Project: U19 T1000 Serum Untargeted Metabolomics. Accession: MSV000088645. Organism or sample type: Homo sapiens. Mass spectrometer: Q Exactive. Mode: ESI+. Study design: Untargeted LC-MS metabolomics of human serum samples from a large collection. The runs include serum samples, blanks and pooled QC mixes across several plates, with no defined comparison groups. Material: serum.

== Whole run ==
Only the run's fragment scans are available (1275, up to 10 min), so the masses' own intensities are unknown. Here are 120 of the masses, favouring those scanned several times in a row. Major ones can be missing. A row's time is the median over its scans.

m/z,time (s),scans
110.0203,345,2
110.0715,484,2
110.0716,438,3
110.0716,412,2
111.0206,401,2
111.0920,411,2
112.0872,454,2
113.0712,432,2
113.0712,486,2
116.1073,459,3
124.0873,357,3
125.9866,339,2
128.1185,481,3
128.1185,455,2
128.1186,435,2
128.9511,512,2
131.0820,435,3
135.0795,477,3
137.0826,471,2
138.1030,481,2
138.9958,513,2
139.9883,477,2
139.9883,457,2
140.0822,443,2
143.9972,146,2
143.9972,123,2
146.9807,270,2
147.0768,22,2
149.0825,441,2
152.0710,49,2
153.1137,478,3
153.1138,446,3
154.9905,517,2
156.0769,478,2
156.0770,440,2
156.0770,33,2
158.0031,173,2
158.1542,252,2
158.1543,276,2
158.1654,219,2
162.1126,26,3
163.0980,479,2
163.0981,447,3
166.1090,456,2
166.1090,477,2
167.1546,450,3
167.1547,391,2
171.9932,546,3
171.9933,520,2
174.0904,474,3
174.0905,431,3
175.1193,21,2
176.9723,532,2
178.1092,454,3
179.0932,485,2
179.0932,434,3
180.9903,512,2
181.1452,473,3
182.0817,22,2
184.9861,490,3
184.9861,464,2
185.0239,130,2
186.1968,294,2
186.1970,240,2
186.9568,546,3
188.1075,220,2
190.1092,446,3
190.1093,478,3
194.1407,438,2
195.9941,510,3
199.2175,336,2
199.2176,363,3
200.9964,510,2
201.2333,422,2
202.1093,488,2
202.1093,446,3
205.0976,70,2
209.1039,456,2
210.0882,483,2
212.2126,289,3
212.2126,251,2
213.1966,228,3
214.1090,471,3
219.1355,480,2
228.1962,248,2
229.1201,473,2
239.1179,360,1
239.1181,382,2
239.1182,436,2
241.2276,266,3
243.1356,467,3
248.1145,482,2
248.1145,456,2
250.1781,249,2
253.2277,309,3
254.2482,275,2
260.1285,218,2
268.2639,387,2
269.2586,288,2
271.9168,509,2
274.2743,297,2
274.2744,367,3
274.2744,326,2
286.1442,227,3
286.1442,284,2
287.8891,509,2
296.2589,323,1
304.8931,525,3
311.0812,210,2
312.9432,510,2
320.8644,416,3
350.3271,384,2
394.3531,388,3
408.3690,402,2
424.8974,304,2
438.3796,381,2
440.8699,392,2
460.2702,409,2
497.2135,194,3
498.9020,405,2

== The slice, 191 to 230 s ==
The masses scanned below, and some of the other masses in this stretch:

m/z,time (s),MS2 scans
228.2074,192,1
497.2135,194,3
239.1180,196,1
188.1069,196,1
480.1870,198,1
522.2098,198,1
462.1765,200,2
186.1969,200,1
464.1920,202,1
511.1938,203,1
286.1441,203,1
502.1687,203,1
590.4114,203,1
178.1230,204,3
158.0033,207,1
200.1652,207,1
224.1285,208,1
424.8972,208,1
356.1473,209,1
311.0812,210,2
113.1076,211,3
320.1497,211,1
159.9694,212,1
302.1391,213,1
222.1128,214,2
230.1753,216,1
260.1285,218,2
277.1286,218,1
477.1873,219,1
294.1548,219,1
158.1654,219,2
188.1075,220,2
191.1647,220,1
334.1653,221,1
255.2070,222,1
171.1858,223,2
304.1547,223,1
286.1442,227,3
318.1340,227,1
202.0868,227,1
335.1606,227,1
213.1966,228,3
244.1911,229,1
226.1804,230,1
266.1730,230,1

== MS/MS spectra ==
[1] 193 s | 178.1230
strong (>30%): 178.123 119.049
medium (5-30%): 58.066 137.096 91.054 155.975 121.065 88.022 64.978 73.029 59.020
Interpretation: Composition C11H16NO+; not identified further. Estimated probability 1.00.
Peak assignments:
  m/z 58.066 C3H8N+
  m/z 91.054 C7H7+
  m/z 119.049 C8H7O+
  m/z 121.065 C8H9O+
  m/z 137.096 C9H13O+
  m/z 178.123 C11H16NO+ (precursor)
Ranked candidates for C11H16NO [M]+:
  trimethyl(phenacyl)azanium, C[N+](C)(C)CC(=O)c1ccccc1: 0.22
  (2-formylphenyl)methyl-trimethylazanium, C[N+](C)(C)Cc1ccccc1C=O: 0.14
  (3-formylphenyl)methyl-trimethylazanium, C[N+](C)(C)Cc1cccc(C=O)c1: 0.10
  (4-formylphenyl)methyl-trimethylazanium, C[N+](C)(C)Cc1ccc(C=O)cc1: 0.03
  other: 0.51

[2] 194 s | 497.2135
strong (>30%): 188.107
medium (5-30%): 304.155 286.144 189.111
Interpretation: Composition C23H33N2O10+; not identified further. Another ion of the same compound would help confirm this. Estimated probability 0.94.
Peak assignments:
  m/z 188.107 C12H14NO+
  m/z 286.144 C17H20NO3+
  m/z 304.155 C17H22NO4+

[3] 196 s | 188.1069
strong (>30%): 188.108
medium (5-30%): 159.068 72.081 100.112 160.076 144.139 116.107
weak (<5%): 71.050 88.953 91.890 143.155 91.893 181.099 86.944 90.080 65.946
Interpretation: C12H14NO+; most likely C12H13NO as [M+H]+. No structure assigned. Estimated probability 0.87.
Peak assignments:
  m/z 71.050 C4H7O+
  m/z 72.081 C4H10N+
  m/z 159.068 C10H9NO+•
  m/z 160.076 C10H10NO+
  m/z 188.108 C12H14NO+ (precursor)

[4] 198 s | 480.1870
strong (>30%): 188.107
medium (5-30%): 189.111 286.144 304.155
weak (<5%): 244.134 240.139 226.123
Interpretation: C23H30NO10+; most likely C23H29NO10 as [M+H]+. No structure assigned. Estimated probability 0.96. Likely class: Indoles and derivatives.
Peak assignments:
  m/z 188.107 C12H14NO+
  m/z 244.134 C15H18NO2+
  m/z 286.144 C17H20NO3+
  m/z 304.155 C17H22NO4+

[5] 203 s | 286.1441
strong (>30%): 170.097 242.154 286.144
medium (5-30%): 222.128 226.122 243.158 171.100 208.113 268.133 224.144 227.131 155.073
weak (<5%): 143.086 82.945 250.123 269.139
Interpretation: Composition C17H20NO3+; not identified further. Estimated probability 1.00.
Peak assignments:
  m/z 143.086 C11H11+
  m/z 170.097 C12H12N+
  m/z 208.113 C15H14N+
  m/z 222.128 C16H16N+
  m/z 224.144 C16H18N+
  m/z 226.122 C15H16NO+
  m/z 242.154 C16H20NO+
  m/z 268.133 C17H18NO2+
  m/z 286.144 C17H20NO3+ (precursor)

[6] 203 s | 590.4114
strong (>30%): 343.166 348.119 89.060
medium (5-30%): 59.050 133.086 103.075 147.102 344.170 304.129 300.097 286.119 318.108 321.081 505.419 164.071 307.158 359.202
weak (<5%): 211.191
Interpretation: C27H60NO12+; most likely C27H56O12 as [M+NH4]+. No structure assigned.

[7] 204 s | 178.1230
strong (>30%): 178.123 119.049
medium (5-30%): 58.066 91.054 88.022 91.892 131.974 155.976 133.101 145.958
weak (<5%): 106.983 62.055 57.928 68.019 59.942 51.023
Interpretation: Composition C11H16NO+; not identified further. Estimated probability 0.99.
Peak assignments:
  m/z 51.023 C4H3+
  m/z 58.066 C3H8N+
  m/z 91.054 C7H7+
  m/z 119.049 C8H7O+
  m/z 133.101 C10H13+
  m/z 178.123 C11H16NO+ (precursor)
Ranked candidates for C11H16NO [M]+:
  (2-formylphenyl)methyl-trimethylazanium, C[N+](C)(C)Cc1ccccc1C=O: 0.19
  [(E)-2-(4-hydroxyphenyl)ethenyl]-trimethylazanium, C[N+](C)(C)C=Cc1ccc(O)cc1: 0.09
  (3-formylphenyl)methyl-trimethylazanium, C[N+](C)(C)Cc1cccc(C=O)c1: 0.05
  trimethyl(phenacyl)azanium, C[N+](C)(C)CC(=O)c1ccccc1: 0.04
  other: 0.63

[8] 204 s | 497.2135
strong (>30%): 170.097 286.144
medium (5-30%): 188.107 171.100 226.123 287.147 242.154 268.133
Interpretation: Comes out with scan 4, and the two masses fit one molecule, C23H29NO10, as [M+H]+ there and [M+NH4]+ here. That would make the ion C23H33N2O10+.
Peak assignments:
  m/z 170.097 C12H12N+
  m/z 188.107 C12H14NO+
  m/z 226.123 C15H16NO+
  m/z 242.154 C16H20NO+
  m/z 268.133 C17H18NO2+
  m/z 286.144 C17H20NO3+

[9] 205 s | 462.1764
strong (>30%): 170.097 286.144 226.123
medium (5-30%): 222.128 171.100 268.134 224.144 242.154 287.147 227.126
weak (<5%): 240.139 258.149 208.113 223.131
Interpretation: C23H28NO9+; most likely C23H27NO9 as [M+H]+. No structure assigned. Estimated probability 0.97.
Peak assignments:
  m/z 170.097 C12H12N+
  m/z 222.128 C16H16N+
  m/z 224.144 C16H18N+
  m/z 226.123 C15H16NO+
  m/z 240.139 C16H18NO+
  m/z 242.154 C16H20NO+
  m/z 258.149 C16H20NO2+
  m/z 268.134 C17H18NO2+
  m/z 286.144 C17H20NO3+

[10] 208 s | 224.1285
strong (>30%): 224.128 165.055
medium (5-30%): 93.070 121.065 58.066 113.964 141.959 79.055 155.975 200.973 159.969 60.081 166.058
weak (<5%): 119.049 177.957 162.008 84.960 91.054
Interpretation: Composition C12H18NO3+; not identified further. Estimated probability 1.00.
Peak assignments:
  m/z 58.066 C3H8N+
  m/z 60.081 C3H10N+
  m/z 79.055 C6H7+
  m/z 91.054 C7H7+
  m/z 93.070 C7H9+
  m/z 119.049 C8H7O+
  m/z 121.065 C8H9O+
  m/z 165.055 C9H9O3+
  m/z 224.128 C12H18NO3+ (precursor)

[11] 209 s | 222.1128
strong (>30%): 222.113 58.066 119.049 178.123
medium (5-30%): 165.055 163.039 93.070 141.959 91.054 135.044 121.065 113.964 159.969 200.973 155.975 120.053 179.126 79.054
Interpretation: Composition C12H16NO3+; not identified further. Estimated probability 1.00.
Peak assignments:
  m/z 58.066 C3H8N+
  m/z 79.054 C6H7+
  m/z 91.054 C7H7+
  m/z 93.070 C7H9+
  m/z 119.049 C8H7O+
  m/z 121.065 C8H9O+
  m/z 135.044 C8H7O2+
  m/z 163.039 C9H7O3+
  m/z 165.055 C9H9O3+
  m/z 178.123 C11H16NO+
  m/z 222.113 C12H16NO3+ (precursor)

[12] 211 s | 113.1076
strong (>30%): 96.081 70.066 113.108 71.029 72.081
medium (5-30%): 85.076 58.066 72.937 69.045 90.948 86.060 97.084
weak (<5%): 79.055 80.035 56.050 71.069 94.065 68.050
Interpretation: Composition C6H13N2+; not identified further. Estimated probability 1.00.
Peak assignments:
  m/z 56.050 C3H6N+
  m/z 58.066 C3H8N+
  m/z 69.045 C3H5N2+
  m/z 70.066 C4H8N+
  m/z 72.081 C4H10N+
  m/z 85.076 C4H9N2+
  m/z 96.081 C6H10N+
  m/z 113.108 C6H13N2+ (precursor)

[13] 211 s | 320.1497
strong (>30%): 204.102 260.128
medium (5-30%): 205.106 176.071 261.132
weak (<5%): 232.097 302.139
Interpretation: C17H22NO5+; most likely C17H21NO5 as [M+H]+. No structure assigned. Estimated probability 0.75.
Peak assignments:
  m/z 176.071 C10H10NO2+
  m/z 204.102 C12H14NO2+
  m/z 232.097 C13H14NO3+
  m/z 260.128 C15H18NO3+

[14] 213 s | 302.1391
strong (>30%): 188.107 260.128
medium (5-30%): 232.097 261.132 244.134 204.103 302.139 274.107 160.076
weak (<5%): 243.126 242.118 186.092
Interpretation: Elutes with scan 13, and the two masses fit one molecule, C17H21NO5, as [M+H]+ there and [M+H-H2O]+ here. The ion is then C17H20NO4+.
Peak assignments:
  m/z 160.076 C10H10NO+
  m/z 188.107 C12H14NO+
  m/z 204.103 C12H14NO2+
  m/z 232.097 C13H14NO3+
  m/z 242.118 C15H16NO2+
  m/z 244.134 C15H18NO2+
  m/z 260.128 C15H18NO3+
  m/z 274.107 C15H16NO4+
  m/z 302.139 C17H20NO4+ (precursor)

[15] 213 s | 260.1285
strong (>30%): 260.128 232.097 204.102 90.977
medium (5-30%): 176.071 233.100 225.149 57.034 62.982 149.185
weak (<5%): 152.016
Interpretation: C15H18NO3+; most likely C15H17NO3 as [M+H]+. No structure assigned. Estimated probability 0.94.
Peak assignments:
  m/z 57.034 C3H5O+
  m/z 176.071 C10H10NO2+
  m/z 204.102 C12H14NO2+
  m/z 232.097 C13H14NO3+
  m/z 260.128 C15H18NO3+ (precursor)

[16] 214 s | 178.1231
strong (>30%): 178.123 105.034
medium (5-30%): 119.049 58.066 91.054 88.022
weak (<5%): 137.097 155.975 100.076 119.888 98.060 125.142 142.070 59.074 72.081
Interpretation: Composition C11H16NO+; not identified further. Estimated probability 1.00.
Peak assignments:
  m/z 58.066 C3H8N+
  m/z 91.054 C7H7+
  m/z 100.076 C5H10NO+
  m/z 105.034 C7H5O+
  m/z 119.049 C8H7O+
  m/z 137.097 C9H13O+
  m/z 178.123 C11H16NO+ (precursor)

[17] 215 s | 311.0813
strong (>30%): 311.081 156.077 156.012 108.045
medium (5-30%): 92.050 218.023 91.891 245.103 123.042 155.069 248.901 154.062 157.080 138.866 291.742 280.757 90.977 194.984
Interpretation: C12H14N4O4S, [M+H]+: Sulfadimethoxine or an isomer (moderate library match). COc1cc(NS(=O)(=O)c2ccc(N)cc2)nc(OC)n1 The isomer Sulfadoxine (COc1ncnc(NS(=O)(=O)c2ccc(N)cc2)c1OC) fits about as well.
Peak assignments:
  m/z 92.050 C6H6N+
  m/z 108.045 C6H6NO+
  m/z 154.062 C6H8N3O2+
  m/z 155.069 C6H9N3O2+•
  m/z 156.012 C6H6NO2S+
  m/z 156.077 C6H10N3O2+
  m/z 218.023 C6H8N3O4S+
  m/z 245.103 C12H13N4O2+
  m/z 311.081 C12H15N4O4S+ (precursor)

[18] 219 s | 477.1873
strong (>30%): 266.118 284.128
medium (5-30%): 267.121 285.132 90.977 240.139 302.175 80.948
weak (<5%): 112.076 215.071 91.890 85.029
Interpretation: Tentative composition C23H29N2O9+. Estimated probability 0.59.
Peak assignments:
  m/z 112.076 C6H10NO+
  m/z 215.071 C13H11O3+
  m/z 240.139 C16H18NO+
  m/z 266.118 C17H16NO2+
  m/z 284.128 C17H18NO3+
  m/z 302.175 C18H24NO3+

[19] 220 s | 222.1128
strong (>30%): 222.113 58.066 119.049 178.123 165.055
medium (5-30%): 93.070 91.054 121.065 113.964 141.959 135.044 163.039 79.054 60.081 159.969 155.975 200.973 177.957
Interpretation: Composition C12H16NO3+; not identified further. Estimated probability 1.00.
Peak assignments:
  m/z 58.066 C3H8N+
  m/z 60.081 C3H10N+
  m/z 79.054 C6H7+
  m/z 91.054 C7H7+
  m/z 93.070 C7H9+
  m/z 119.049 C8H7O+
  m/z 121.065 C8H9O+
  m/z 135.044 C8H7O2+
  m/z 163.039 C9H7O3+
  m/z 165.055 C9H9O3+
  m/z 178.123 C11H16NO+
  m/z 222.113 C12H16NO3+ (precursor)

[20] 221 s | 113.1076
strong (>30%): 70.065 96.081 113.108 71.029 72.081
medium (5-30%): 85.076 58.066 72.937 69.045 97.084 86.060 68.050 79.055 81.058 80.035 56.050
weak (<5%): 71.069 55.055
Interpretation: Composition C6H13N2+; not identified further. Estimated probability 1.00.
Peak assignments:
  m/z 56.050 C3H6N+
  m/z 58.066 C3H8N+
  m/z 68.050 C4H6N+
  m/z 69.045 C3H5N2+
  m/z 70.065 C4H8N+
  m/z 72.081 C4H10N+
  m/z 85.076 C4H9N2+
  m/z 96.081 C6H10N+
  m/z 113.108 C6H13N2+ (precursor)

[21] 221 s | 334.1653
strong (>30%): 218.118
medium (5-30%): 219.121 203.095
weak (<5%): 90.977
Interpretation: Tentative composition C18H24NO5+. Estimated probability 0.79.
Peak assignments:
  m/z 203.095 C12H13NO2+•
  m/z 218.118 C13H16NO2+

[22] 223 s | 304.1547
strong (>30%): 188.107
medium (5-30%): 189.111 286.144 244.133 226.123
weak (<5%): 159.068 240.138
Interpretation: C17H22NO4+; most likely C17H21NO4 as [M+H]+. No structure assigned. Estimated probability 0.92. Likely class: Indoles and derivatives.
Peak assignments:
  m/z 188.107 C12H14NO+
  m/z 226.123 C15H16NO+
  m/z 244.133 C15H18NO2+
  m/z 286.144 C17H20NO3+
Ranked candidates for C17H21NO4 [M+H]+:
  CCc1cc(O)cc2c3c([nH]c12)C(CC)(CC(=O)O)OCC3: 0.17
  CCOC(=O)CC1OCCc2c1[nH]c1c(CC)cc(O)cc21: 0.05
  CCc1c(O)ccc2c3c([nH]c12)C(CC)(CC(=O)O)OCC3: 0.04
  other: 0.74

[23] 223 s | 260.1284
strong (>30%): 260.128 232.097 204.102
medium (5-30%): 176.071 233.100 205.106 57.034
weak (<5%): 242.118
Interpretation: C15H18NO3+; most likely C15H17NO3 as [M+H]+. No structure assigned. Estimated probability 0.95.
Peak assignments:
  m/z 57.034 C3H5O+
  m/z 176.071 C10H10NO2+
  m/z 204.102 C12H14NO2+
  m/z 232.097 C13H14NO3+
  m/z 242.118 C15H16NO2+
  m/z 260.128 C15H18NO3+ (precursor)

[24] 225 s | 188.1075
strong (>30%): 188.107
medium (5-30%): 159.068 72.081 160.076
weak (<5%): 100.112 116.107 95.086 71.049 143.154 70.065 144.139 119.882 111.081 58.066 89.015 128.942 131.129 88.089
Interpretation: Composition C12H14NO+; not identified further. Estimated probability 0.99.
Peak assignments:
  m/z 58.066 C3H8N+
  m/z 70.065 C4H8N+
  m/z 71.049 C4H7O+
  m/z 72.081 C4H10N+
  m/z 95.086 C7H11+
  m/z 111.081 C7H11O+
  m/z 159.068 C10H9NO+•
  m/z 160.076 C10H10NO+
  m/z 188.107 C12H14NO+ (precursor)

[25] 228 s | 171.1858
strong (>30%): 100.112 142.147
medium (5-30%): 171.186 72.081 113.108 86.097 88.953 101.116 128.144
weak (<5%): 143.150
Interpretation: C10H23N2+; most likely C10H22N2 as [M+H]+. No structure assigned. Estimated probability 0.89.
Peak assignments:
  m/z 72.081 C4H10N+
  m/z 86.097 C5H12N+
  m/z 100.112 C6H14N+
  m/z 113.108 C6H13N2+
  m/z 128.144 C8H18N+
  m/z 171.186 C10H23N2+ (precursor)
Ranked candidates for C10H22N2 [M+H]+:
  N,N,N',N'-tetraethylethene-1,2-diamine, CCN(C=CN(CC)CC)CC: 0.17
  other: 0.83

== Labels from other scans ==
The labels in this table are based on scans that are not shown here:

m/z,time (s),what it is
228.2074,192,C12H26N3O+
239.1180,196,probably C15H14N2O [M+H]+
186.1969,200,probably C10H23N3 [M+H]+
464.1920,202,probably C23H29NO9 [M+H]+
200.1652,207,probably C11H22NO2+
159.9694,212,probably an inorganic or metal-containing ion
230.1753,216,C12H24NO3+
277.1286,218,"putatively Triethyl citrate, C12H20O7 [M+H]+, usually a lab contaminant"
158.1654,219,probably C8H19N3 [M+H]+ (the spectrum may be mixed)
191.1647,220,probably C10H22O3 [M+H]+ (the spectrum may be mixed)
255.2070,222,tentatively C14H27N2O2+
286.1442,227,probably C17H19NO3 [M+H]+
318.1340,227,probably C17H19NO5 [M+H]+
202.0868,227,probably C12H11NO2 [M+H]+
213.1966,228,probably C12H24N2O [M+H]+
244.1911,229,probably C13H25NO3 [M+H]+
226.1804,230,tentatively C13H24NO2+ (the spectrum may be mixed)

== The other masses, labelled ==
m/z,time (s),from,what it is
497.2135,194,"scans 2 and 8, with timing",probably [M+NH4]+ of the molecule that gives 480.1870 (C23H29NO10)
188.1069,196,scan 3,probably C12H13NO [M+H]+
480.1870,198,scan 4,probably C23H29NO10 [M+H]+
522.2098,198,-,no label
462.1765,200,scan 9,probably C23H27NO9 [M+H]+
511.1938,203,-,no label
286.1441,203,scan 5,C17H20NO3+
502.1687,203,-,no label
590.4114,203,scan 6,probably C27H56O12 [M+NH4]+
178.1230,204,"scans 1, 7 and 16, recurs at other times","C11H16NO+ (perhaps background, or a peak's tail)"
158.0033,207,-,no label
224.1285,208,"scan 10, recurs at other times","C12H18NO3+ (perhaps background, or a peak's tail)"
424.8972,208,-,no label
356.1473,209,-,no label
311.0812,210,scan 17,"tentatively Sulfadimethoxine or an isomer, C12H14N4O4S [M+H]+, often an added standard"
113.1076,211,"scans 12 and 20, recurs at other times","C6H13N2+ (perhaps background, or a peak's tail)"
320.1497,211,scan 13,probably C17H21NO5 [M+H]+
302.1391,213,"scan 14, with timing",probably [M+H-H2O]+ of the molecule that gives 320.1497 (C17H21NO5)
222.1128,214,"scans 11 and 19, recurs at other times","C12H16NO3+ (perhaps background, or a peak's tail)"
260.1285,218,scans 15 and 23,probably C15H17NO3 [M+H]+
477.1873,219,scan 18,tentatively C23H29N2O9+
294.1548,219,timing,"probably [M+NH4]+ of the molecule that gives 277.1286 (putatively Triethyl citrate), usually a lab contaminant"
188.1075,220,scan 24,C12H14NO+
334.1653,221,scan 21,tentatively C18H24NO5+
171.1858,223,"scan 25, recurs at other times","probably C10H22N2 [M+H]+ (perhaps background, or a peak's tail)"
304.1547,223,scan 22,probably C17H21NO4 [M+H]+
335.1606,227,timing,probably [M+NH4]+ of the molecule that gives 318.1340 (C17H19NO5)
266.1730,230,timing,probably [M+Na]+ of the molecule that gives 244.1911 (C13H25NO3)

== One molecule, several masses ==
- At 198 s, 2 masses probably come from one molecule, C23H29NO10: 480.1870 [M+H]+ and 497.2135 [M+NH4]+.
- At 211 s, 2 masses probably come from one molecule, C17H21NO5: 320.1497 [M+H]+ and 302.1391 [M+H-H2O]+.
- At 218 s, 2 masses probably come from one molecule, putatively Triethyl citrate (C12H20O7), usually a lab contaminant: 277.1286 [M+H]+ and 294.1548 [M+NH4]+.
- At 227 s, 2 masses probably come from one molecule, C17H19NO5: 318.1340 [M+H]+ and 335.1606 [M+NH4]+.
- At 229 s, 2 masses probably come from one molecule, C13H25NO3: 244.1911 [M+H]+ and 266.1730 [M+Na]+.